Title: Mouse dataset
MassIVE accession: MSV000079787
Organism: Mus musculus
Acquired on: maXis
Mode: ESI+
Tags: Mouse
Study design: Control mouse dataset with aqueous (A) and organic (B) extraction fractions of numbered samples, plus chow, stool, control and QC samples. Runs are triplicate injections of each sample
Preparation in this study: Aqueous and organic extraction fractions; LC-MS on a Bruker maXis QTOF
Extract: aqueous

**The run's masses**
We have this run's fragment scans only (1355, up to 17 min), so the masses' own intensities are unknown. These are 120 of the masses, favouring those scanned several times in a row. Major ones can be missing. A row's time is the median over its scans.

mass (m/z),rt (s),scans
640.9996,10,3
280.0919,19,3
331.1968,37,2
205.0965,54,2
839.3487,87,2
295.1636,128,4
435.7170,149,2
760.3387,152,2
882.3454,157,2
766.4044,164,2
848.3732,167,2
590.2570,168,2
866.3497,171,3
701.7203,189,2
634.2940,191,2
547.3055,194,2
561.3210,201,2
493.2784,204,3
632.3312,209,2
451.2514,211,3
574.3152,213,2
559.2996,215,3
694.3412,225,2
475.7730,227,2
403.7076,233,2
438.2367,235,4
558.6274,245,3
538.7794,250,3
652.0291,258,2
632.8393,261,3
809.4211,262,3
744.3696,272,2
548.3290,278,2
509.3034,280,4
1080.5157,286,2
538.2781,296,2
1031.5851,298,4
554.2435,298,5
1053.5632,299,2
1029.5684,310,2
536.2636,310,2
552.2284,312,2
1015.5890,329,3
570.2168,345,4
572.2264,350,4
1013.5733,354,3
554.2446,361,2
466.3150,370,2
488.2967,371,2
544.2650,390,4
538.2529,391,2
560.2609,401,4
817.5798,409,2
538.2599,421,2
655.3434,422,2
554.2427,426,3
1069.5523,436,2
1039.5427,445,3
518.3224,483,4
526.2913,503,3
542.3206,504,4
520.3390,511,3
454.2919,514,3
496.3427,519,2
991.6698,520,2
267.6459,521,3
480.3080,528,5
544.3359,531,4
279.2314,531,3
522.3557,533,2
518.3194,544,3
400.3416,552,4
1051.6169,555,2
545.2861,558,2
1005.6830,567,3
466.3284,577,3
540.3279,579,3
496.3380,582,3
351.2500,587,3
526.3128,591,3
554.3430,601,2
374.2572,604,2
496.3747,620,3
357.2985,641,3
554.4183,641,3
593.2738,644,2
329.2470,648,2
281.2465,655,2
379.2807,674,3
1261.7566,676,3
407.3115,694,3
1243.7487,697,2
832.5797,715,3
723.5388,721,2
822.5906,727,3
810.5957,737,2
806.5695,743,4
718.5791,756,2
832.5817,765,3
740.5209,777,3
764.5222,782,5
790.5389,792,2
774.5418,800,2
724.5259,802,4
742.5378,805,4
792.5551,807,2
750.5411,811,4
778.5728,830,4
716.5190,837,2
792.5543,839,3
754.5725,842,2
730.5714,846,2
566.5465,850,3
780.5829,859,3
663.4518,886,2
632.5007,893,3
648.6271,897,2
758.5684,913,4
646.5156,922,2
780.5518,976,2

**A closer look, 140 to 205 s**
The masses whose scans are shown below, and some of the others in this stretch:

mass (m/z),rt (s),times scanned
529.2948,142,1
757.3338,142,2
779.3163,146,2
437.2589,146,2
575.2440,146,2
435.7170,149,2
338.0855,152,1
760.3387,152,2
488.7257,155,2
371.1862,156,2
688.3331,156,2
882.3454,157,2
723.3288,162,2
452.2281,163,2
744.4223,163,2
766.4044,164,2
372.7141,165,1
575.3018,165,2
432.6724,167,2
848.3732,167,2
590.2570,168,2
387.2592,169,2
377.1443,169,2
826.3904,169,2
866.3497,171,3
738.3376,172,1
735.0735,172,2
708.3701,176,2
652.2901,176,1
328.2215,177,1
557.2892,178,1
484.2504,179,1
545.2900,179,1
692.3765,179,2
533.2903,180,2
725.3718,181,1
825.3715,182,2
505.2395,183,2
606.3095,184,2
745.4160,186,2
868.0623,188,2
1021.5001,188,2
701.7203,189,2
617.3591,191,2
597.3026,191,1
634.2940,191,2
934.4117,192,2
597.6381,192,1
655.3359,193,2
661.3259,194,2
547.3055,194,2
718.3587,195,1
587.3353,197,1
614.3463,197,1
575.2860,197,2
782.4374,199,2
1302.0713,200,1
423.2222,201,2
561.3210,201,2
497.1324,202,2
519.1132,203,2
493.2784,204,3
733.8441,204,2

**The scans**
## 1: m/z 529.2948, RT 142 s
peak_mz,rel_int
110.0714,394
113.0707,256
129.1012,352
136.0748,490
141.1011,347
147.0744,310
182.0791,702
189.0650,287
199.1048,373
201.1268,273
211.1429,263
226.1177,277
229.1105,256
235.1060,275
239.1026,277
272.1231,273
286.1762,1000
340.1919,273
Small ions: 113.0707 C5H9N2O+.

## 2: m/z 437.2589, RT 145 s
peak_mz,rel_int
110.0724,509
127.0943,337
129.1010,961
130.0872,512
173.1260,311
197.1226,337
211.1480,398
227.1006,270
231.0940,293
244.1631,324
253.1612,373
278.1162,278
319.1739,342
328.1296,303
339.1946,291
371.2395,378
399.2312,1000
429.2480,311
Unknown.

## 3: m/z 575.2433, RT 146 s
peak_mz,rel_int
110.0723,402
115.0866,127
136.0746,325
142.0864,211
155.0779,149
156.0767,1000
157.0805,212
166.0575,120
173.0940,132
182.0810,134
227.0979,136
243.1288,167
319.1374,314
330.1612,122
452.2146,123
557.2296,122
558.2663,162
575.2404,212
Precursor loses H2O to 557.2296. Small ions: 142.0864 C7H12NO2+, 115.0866 C5H11N2O+.

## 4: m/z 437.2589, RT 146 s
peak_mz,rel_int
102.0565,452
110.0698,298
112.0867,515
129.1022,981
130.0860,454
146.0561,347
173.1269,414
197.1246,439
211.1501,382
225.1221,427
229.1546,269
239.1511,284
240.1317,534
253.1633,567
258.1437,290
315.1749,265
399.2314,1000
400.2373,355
Small ions: 129.1022 C6H13N2O+.

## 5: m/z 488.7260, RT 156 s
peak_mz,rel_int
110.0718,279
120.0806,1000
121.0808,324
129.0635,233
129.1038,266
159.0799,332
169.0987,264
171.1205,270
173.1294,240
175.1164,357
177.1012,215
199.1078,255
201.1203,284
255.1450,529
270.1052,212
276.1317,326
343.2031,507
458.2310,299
Small ions: 120.0806 C8H10N+. Possible markers: 120.0806 (phenylalanine immonium).

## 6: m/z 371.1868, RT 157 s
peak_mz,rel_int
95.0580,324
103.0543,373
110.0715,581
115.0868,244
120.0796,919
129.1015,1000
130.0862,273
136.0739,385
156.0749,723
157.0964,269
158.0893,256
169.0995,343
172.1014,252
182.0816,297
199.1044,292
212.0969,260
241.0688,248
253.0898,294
Small ions: 130.0862 C6H12NO2+, 115.0868 C5H11N2O+, 103.0543 C8H7+.

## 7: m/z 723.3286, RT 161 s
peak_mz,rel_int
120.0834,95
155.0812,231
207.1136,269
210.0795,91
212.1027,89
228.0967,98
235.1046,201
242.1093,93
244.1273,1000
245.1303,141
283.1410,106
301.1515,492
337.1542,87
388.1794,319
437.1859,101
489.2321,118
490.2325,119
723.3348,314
No confident match or formula.

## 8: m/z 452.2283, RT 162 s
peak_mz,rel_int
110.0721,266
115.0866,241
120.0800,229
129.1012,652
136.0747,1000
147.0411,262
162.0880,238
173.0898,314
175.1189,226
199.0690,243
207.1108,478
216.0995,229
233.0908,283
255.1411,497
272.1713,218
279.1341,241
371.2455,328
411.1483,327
Small ions: 120.0800 C8H10N+, 115.0866 C5H11N2O+. Possible markers: 120.0800 (phenylalanine immonium).

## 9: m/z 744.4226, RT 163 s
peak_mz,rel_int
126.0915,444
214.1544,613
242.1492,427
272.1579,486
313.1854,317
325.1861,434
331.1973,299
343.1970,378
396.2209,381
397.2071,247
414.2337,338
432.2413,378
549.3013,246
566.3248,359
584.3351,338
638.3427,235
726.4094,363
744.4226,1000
Precursor loses H2O to 726.4094. Small ions: 126.0915 C7H12NO+.

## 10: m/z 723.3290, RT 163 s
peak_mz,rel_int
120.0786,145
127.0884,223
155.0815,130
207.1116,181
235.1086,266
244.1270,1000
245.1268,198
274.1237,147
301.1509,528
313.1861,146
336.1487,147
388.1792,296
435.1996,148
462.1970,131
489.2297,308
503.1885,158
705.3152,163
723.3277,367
Precursor loses H2O to 705.3152. Ranked ion formulas (unconfirmed): C30H51N4O16+, score 0.14.

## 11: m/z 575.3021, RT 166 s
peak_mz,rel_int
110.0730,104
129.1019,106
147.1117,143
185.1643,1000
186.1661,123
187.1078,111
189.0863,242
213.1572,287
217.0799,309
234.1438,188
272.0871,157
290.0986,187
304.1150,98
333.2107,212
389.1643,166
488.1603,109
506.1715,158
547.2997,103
Small ions: 147.1117 C6H15N2O2+.

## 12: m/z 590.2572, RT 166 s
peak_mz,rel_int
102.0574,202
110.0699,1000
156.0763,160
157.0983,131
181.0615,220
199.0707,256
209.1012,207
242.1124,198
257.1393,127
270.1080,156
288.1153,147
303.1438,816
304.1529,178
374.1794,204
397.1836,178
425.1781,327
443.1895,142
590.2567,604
Ion C26H36N7O9+, likely [M+H]+ of C26H35N7O9; structure open. This scan alone may not settle the call. (p = 0.72).
Fragment ions:
  590.2567 C26H36N7O9+ (precursor)
  257.1393 C14H17N4O+
  181.0615 C11H7N3+•
  156.0763 C6H10N3O2+
  110.0699 C5H8N3+
Candidates for C26H35N7O9 [M+H]+, with the chance of each:
  CC(NC(=O)C(CO)NC(=O)C(N)CCC(=O)O)C(=O)NC(Cc1cnc[nH]1)C(=O)NC(Cc1ccccc1)C(=O)O (in silico), p=15%
  not listed, p=85%

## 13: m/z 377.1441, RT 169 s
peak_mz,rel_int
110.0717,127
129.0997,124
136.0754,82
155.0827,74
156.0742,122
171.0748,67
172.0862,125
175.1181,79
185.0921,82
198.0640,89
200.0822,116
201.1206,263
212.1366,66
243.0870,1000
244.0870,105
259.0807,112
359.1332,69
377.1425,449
[M+H]+ of C17H20N4O6: Riboflavin, Cc1cc2nc3c(=O)[nH]c(=O)nc-3n(CC(O)C(O)C(O)CO)c2cc1C, or an isomer much like it. (p = 0.94).
Fragment ions:
  377.1425 C17H21N4O6+ (precursor)
  359.1332 C17H19N4O5+
  259.0807 C12H11N4O3+
  244.0870 C16H10N3+
  198.0640 C11H8N3O+
  185.0921 C8H13N2O3+
  175.1181 C6H15N4O2+
  172.0862 C10H10N3+
  171.0748 C7H11N2O3+
  136.0754 C8H10NO+
  110.0717 C5H8N3+
Candidates for C17H20N4O6 [M+H]+, with the chance of each:
  Riboflavin, Cc1cc2nc3c(=O)[nH]c(=O)nc-3n(CC(O)C(O)C(O)CO)c2cc1C, p=48%
  Cc1cc2nc(-c3nnco3)c(=O)n(CC(O)C(O)C(O)CO)c2cc1C, p=10%
  Cc1cc2nc3[nH]c(=O)n(CC(O)C(O)C(O)CO)c(=O)c3nc2cc1C, p=6%
  Cc1cc2nc3c(=O)[nH]c(=O)[nH]c3nc2cc1CCC(O)C(O)C(O)CO, p=4%
  Cc1cc2nc3c(=O)n(O)c(=O)nc-3n(CC(O)C(O)CCO)c2cc1C (in silico), p=4%
  not listed, p=28%

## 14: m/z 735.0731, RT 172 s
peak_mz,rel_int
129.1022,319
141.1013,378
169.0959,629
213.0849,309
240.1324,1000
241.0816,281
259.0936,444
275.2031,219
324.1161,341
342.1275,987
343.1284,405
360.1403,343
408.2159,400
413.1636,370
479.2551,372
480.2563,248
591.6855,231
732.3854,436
Small ions: 129.1022 C6H13N2O+.

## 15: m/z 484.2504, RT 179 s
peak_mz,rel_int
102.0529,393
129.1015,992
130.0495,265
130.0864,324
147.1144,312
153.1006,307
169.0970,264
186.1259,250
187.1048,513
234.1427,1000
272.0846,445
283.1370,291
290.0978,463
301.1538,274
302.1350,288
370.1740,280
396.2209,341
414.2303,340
Small ions: 130.0864 C6H12NO2+, 130.0495 C5H8NO3+.

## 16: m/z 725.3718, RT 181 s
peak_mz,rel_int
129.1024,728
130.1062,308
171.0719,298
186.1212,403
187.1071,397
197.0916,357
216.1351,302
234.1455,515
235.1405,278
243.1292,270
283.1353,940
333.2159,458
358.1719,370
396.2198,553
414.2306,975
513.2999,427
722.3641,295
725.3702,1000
Small ions: 129.1024 C6H13N2O+.

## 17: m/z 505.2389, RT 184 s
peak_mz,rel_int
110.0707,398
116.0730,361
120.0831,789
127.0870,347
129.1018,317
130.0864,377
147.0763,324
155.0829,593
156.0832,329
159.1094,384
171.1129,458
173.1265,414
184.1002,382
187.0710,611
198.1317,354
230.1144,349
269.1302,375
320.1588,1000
Small ions: 130.0864 C6H12NO2+, 127.0870 C6H11N2O+.

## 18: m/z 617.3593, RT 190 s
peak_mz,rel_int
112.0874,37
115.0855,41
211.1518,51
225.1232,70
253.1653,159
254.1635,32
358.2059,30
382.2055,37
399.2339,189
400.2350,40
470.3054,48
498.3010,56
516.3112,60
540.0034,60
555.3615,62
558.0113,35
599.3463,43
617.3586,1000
Ion formula probably C26H49N8O9+. (p = 0.68).
Fragment ions:
  617.3586 C26H49N8O9+ (precursor)
  599.3463 C26H47N8O8+
  555.3615 C25H47N8O6+
  516.3112 C22H42N7O7+
  498.3010 C22H40N7O6+
  254.1635 C16H20N3+
  225.1232 C11H17N2O3+
  115.0855 C5H11N2O+

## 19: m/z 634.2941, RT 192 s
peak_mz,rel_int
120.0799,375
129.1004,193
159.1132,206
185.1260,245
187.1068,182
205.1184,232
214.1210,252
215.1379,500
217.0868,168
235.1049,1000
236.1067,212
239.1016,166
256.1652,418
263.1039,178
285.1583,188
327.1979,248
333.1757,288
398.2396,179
Small ions: 120.0799 C8H10N+. Possible markers: 120.0799 (phenylalanine immonium).

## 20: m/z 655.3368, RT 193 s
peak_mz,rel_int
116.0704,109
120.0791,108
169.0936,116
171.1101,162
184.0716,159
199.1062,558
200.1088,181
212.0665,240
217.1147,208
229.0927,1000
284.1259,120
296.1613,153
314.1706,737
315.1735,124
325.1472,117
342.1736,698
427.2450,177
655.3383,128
Ion formula probably C28H47N8O10+. (p = 0.66).
Fragment ions:
  655.3383 C28H47N8O10+ (precursor)
  199.1062 C9H15N2O3+
  184.0716 C7H10N3O3+
  120.0791 C8H10N+
  116.0704 C5H10NO2+

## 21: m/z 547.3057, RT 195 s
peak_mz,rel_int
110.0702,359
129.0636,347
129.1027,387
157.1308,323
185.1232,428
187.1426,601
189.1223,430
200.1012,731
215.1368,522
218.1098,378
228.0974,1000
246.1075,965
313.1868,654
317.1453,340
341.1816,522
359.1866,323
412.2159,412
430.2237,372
Small ions: 129.1027 C6H13N2O+.

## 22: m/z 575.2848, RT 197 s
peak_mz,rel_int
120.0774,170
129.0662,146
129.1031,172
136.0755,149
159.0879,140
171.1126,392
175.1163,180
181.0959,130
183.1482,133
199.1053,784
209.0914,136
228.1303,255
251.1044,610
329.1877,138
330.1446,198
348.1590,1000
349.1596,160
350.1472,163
Unassigned.

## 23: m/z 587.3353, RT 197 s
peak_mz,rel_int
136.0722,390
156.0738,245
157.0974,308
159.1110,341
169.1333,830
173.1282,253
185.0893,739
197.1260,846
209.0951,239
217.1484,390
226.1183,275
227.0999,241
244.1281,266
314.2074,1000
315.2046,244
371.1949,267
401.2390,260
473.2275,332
Unknown.

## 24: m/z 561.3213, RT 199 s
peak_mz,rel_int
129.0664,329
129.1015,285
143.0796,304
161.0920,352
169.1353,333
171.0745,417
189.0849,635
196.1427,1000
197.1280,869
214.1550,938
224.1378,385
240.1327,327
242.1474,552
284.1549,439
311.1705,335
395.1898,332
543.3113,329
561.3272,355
Precursor loses H2O to 543.3113.

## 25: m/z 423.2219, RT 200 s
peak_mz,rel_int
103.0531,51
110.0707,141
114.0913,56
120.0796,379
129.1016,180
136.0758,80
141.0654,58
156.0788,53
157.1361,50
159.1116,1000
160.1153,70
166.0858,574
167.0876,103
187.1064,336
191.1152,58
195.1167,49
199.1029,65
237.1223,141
Ion C20H31N4O6+, likely [M+H]+ of C20H30N4O6; structure open. (p = 0.84).
Fragment ions:
  237.1223 C12H17N2O3+
  199.1029 C4H15N4O5+
  195.1167 C15H15+
  187.1064 C8H15N2O3+
  166.0858 C9H12NO2+
  159.1116 C7H15N2O2+
  141.0654 C6H9N2O2+
  136.0758 C8H10NO+
  129.1016 C6H13N2O+
  120.0796 C8H10N+
  114.0913 C6H12NO+
  110.0707 C5H8N3+
  103.0531 C8H7+
Candidates for C20H30N4O6 [M+H]+, with the chance of each:
  CC(NC(=O)C(NC(=O)C(N)CO)C(C)C)C(=O)NC(Cc1ccccc1)C(=O)O (in silico), p=14%
  CC(NC(=O)C(CO)NC(=O)C(N)C(C)C)C(=O)NC(Cc1ccccc1)C(=O)O (in silico), p=4%
  not listed, p=82%

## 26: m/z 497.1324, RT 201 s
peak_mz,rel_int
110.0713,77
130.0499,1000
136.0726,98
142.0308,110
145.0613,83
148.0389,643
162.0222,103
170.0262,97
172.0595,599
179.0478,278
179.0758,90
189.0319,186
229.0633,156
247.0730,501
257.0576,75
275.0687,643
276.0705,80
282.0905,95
Ion C20H25N4O9S+, likely [M+H]+ of C20H24N4O9S; structure open. (p = 0.79).
Fragment ions:
  172.0595 C7H10NO4+
  170.0262 C7H8NO2S+
  162.0222 C5H8NO3S+
  148.0389 C8H6NO2+
  145.0613 C5H9N2O3+
  142.0308 C6H8NOS+
  130.0499 C5H8NO3+
  110.0713 C5H8N3+
Candidates for C20H24N4O9S [M+H]+, with the chance of each:
  CC(=O)NC(CCC(=O)NC(CSC(=O)c1ccccc1NC=O)C(=O)NCC(=O)O)C(=O)O (in silico), p=10%
  not listed, p=90%

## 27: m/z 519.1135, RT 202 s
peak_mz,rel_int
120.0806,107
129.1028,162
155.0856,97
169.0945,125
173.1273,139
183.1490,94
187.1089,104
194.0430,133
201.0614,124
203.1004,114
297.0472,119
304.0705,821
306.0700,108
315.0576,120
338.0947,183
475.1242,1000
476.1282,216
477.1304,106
Appears at about the same time as scan 26, and the two masses fit one molecule, C20H24N4O9S, as [M+H]+ there and [M+Na]+ here. So this ion is probably C20H24N4NaO9S+.
Fragment ions:
  475.1242 C19H24N4NaO7S+
  187.1089 C11H16NaO+
  183.1490 C10H19N2O+
  173.1273 C8H17N2O2+
  169.0945 C6H14N2NaO2+
  129.1028 C6H13N2O+
  120.0806 C8H10N+

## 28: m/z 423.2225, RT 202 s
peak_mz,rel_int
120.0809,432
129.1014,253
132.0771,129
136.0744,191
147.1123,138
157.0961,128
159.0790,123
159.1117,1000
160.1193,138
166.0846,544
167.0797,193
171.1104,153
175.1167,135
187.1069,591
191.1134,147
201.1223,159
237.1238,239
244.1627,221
Ion C20H31N4O6+, likely [M+H]+ of C20H30N4O6; structure open. (p = 0.75).
Fragment ions:
  244.1627 C11H22N3O3+
  237.1238 C12H17N2O3+
  201.1223 C9H17N2O3+
  191.1134 C6H15N4O3+
  187.1069 C8H15N2O3+
  167.0797 C8H11N2O2+
  166.0846 C9H12NO2+
  159.1117 C7H15N2O2+
  159.0790 C11H11O+
  157.0961 C7H13N2O2+
  147.1123 C6H15N2O2+
  136.0744 C8H10NO+
  132.0771 C4H10N3O2+
  129.1014 C6H13N2O+
  120.0809 C8H10N+
Candidates for C20H30N4O6 [M+H]+, with the chance of each:
  CCC(NC(=O)C(N)C(C)O)C(=O)NC(C)C(=O)NC(Cc1ccccc1)C(=O)O (in silico), p=6%
  Glu-Lys-Phe, NCCCCC(NC(=O)C(N)CCC(=O)O)C(=O)NC(Cc1ccccc1)C(=O)O, p=4%
  CC(NC(=O)C(NC(=O)C(N)CO)C(C)C)C(=O)NC(Cc1ccccc1)C(=O)O (in silico), p=4%
  not listed, p=86%

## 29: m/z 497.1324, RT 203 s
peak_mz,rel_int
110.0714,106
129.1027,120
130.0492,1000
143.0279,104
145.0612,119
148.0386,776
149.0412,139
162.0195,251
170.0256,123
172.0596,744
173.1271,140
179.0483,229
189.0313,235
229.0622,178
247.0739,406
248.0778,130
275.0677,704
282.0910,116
Ion C20H25N4O9S+, likely [M+H]+ of C20H24N4O9S; structure open. (p = 0.78).
Fragment ions:
  173.1271 C8H17N2O2+
  172.0596 C7H10NO4+
  170.0256 C7H8NO2S+
  148.0386 C8H6NO2+
  145.0612 C5H9N2O3+
  143.0279 C5H7N2OS+
  130.0492 C5H8NO3+
  129.1027 C6H13N2O+
  110.0714 C5H8N3+
Candidates for C20H24N4O9S [M+H]+, with the chance of each:
  CC(=O)NC(CCC(=O)NC(CSC(=O)c1ccccc1NC=O)C(=O)NCC(=O)O)C(=O)O (in silico), p=10%
  not listed, p=90%

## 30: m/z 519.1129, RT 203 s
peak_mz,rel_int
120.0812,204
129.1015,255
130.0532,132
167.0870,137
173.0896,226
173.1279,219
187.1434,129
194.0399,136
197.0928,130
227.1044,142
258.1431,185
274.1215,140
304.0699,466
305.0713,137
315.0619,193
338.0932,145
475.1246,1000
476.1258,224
Comes out with scan 26, and together they fit one molecule, C20H24N4O9S, as [M+H]+ there and [M+Na]+ here. The ion is then C20H24N4NaO9S+.
Fragment ions:
  475.1246 C19H24N4NaO7S+
  197.0928 C12H14NaO+
  194.0399 C4H8N3O6+
  187.1434 C9H19N2O2+
  173.1279 C8H17N2O2+
  173.0896 C5H14N2NaO3+
  129.1015 C6H13N2O+
  120.0812 C8H10N+

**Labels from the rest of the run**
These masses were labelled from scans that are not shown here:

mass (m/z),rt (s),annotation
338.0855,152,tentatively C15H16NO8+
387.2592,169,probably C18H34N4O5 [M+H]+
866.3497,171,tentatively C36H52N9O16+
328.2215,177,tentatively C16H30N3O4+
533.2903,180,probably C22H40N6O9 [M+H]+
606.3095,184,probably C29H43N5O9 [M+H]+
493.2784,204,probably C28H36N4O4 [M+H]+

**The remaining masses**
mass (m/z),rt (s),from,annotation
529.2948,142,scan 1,unlabelled
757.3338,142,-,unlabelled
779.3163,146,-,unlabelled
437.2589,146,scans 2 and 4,unlabelled
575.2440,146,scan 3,unlabelled
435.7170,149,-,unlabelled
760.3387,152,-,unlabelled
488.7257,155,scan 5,unlabelled
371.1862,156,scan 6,unlabelled
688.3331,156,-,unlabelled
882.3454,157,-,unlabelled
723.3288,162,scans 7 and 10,unlabelled
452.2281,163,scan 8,unlabelled
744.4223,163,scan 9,unlabelled
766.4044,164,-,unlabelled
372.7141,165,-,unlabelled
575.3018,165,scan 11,unlabelled
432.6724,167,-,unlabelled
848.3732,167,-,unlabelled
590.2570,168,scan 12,probably C26H35N7O9 [M+H]+
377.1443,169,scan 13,"Riboflavin or an isomer, C17H20N4O6 [M+H]+"
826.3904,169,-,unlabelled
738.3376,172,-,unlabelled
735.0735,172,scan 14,unlabelled
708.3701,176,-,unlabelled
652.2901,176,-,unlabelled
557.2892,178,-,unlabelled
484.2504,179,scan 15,unlabelled
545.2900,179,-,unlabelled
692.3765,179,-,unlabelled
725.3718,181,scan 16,unlabelled
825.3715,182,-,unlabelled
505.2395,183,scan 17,unlabelled
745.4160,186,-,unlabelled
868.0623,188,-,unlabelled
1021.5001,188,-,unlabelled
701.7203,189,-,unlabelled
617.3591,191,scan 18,tentatively C26H49N8O9+
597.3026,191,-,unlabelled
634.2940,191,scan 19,unlabelled
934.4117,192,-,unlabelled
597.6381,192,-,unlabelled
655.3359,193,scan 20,tentatively C28H47N8O10+
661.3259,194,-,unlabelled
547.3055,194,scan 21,unlabelled
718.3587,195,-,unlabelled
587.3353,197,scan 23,unlabelled
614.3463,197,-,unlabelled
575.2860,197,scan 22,unlabelled
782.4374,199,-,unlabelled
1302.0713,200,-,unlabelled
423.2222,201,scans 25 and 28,probably C20H30N4O6 [M+H]+
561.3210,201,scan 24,unlabelled
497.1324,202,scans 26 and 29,probably C20H24N4O9S [M+H]+
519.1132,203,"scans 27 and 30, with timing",probably [M+Na]+ of the molecule that gives 497.1324 (C20H24N4O9S)
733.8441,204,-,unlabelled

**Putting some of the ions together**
- At 202 s, 2 masses probably come from one molecule, C20H24N4O9S: 497.1324 [M+H]+ and 519.1132 [M+Na]+.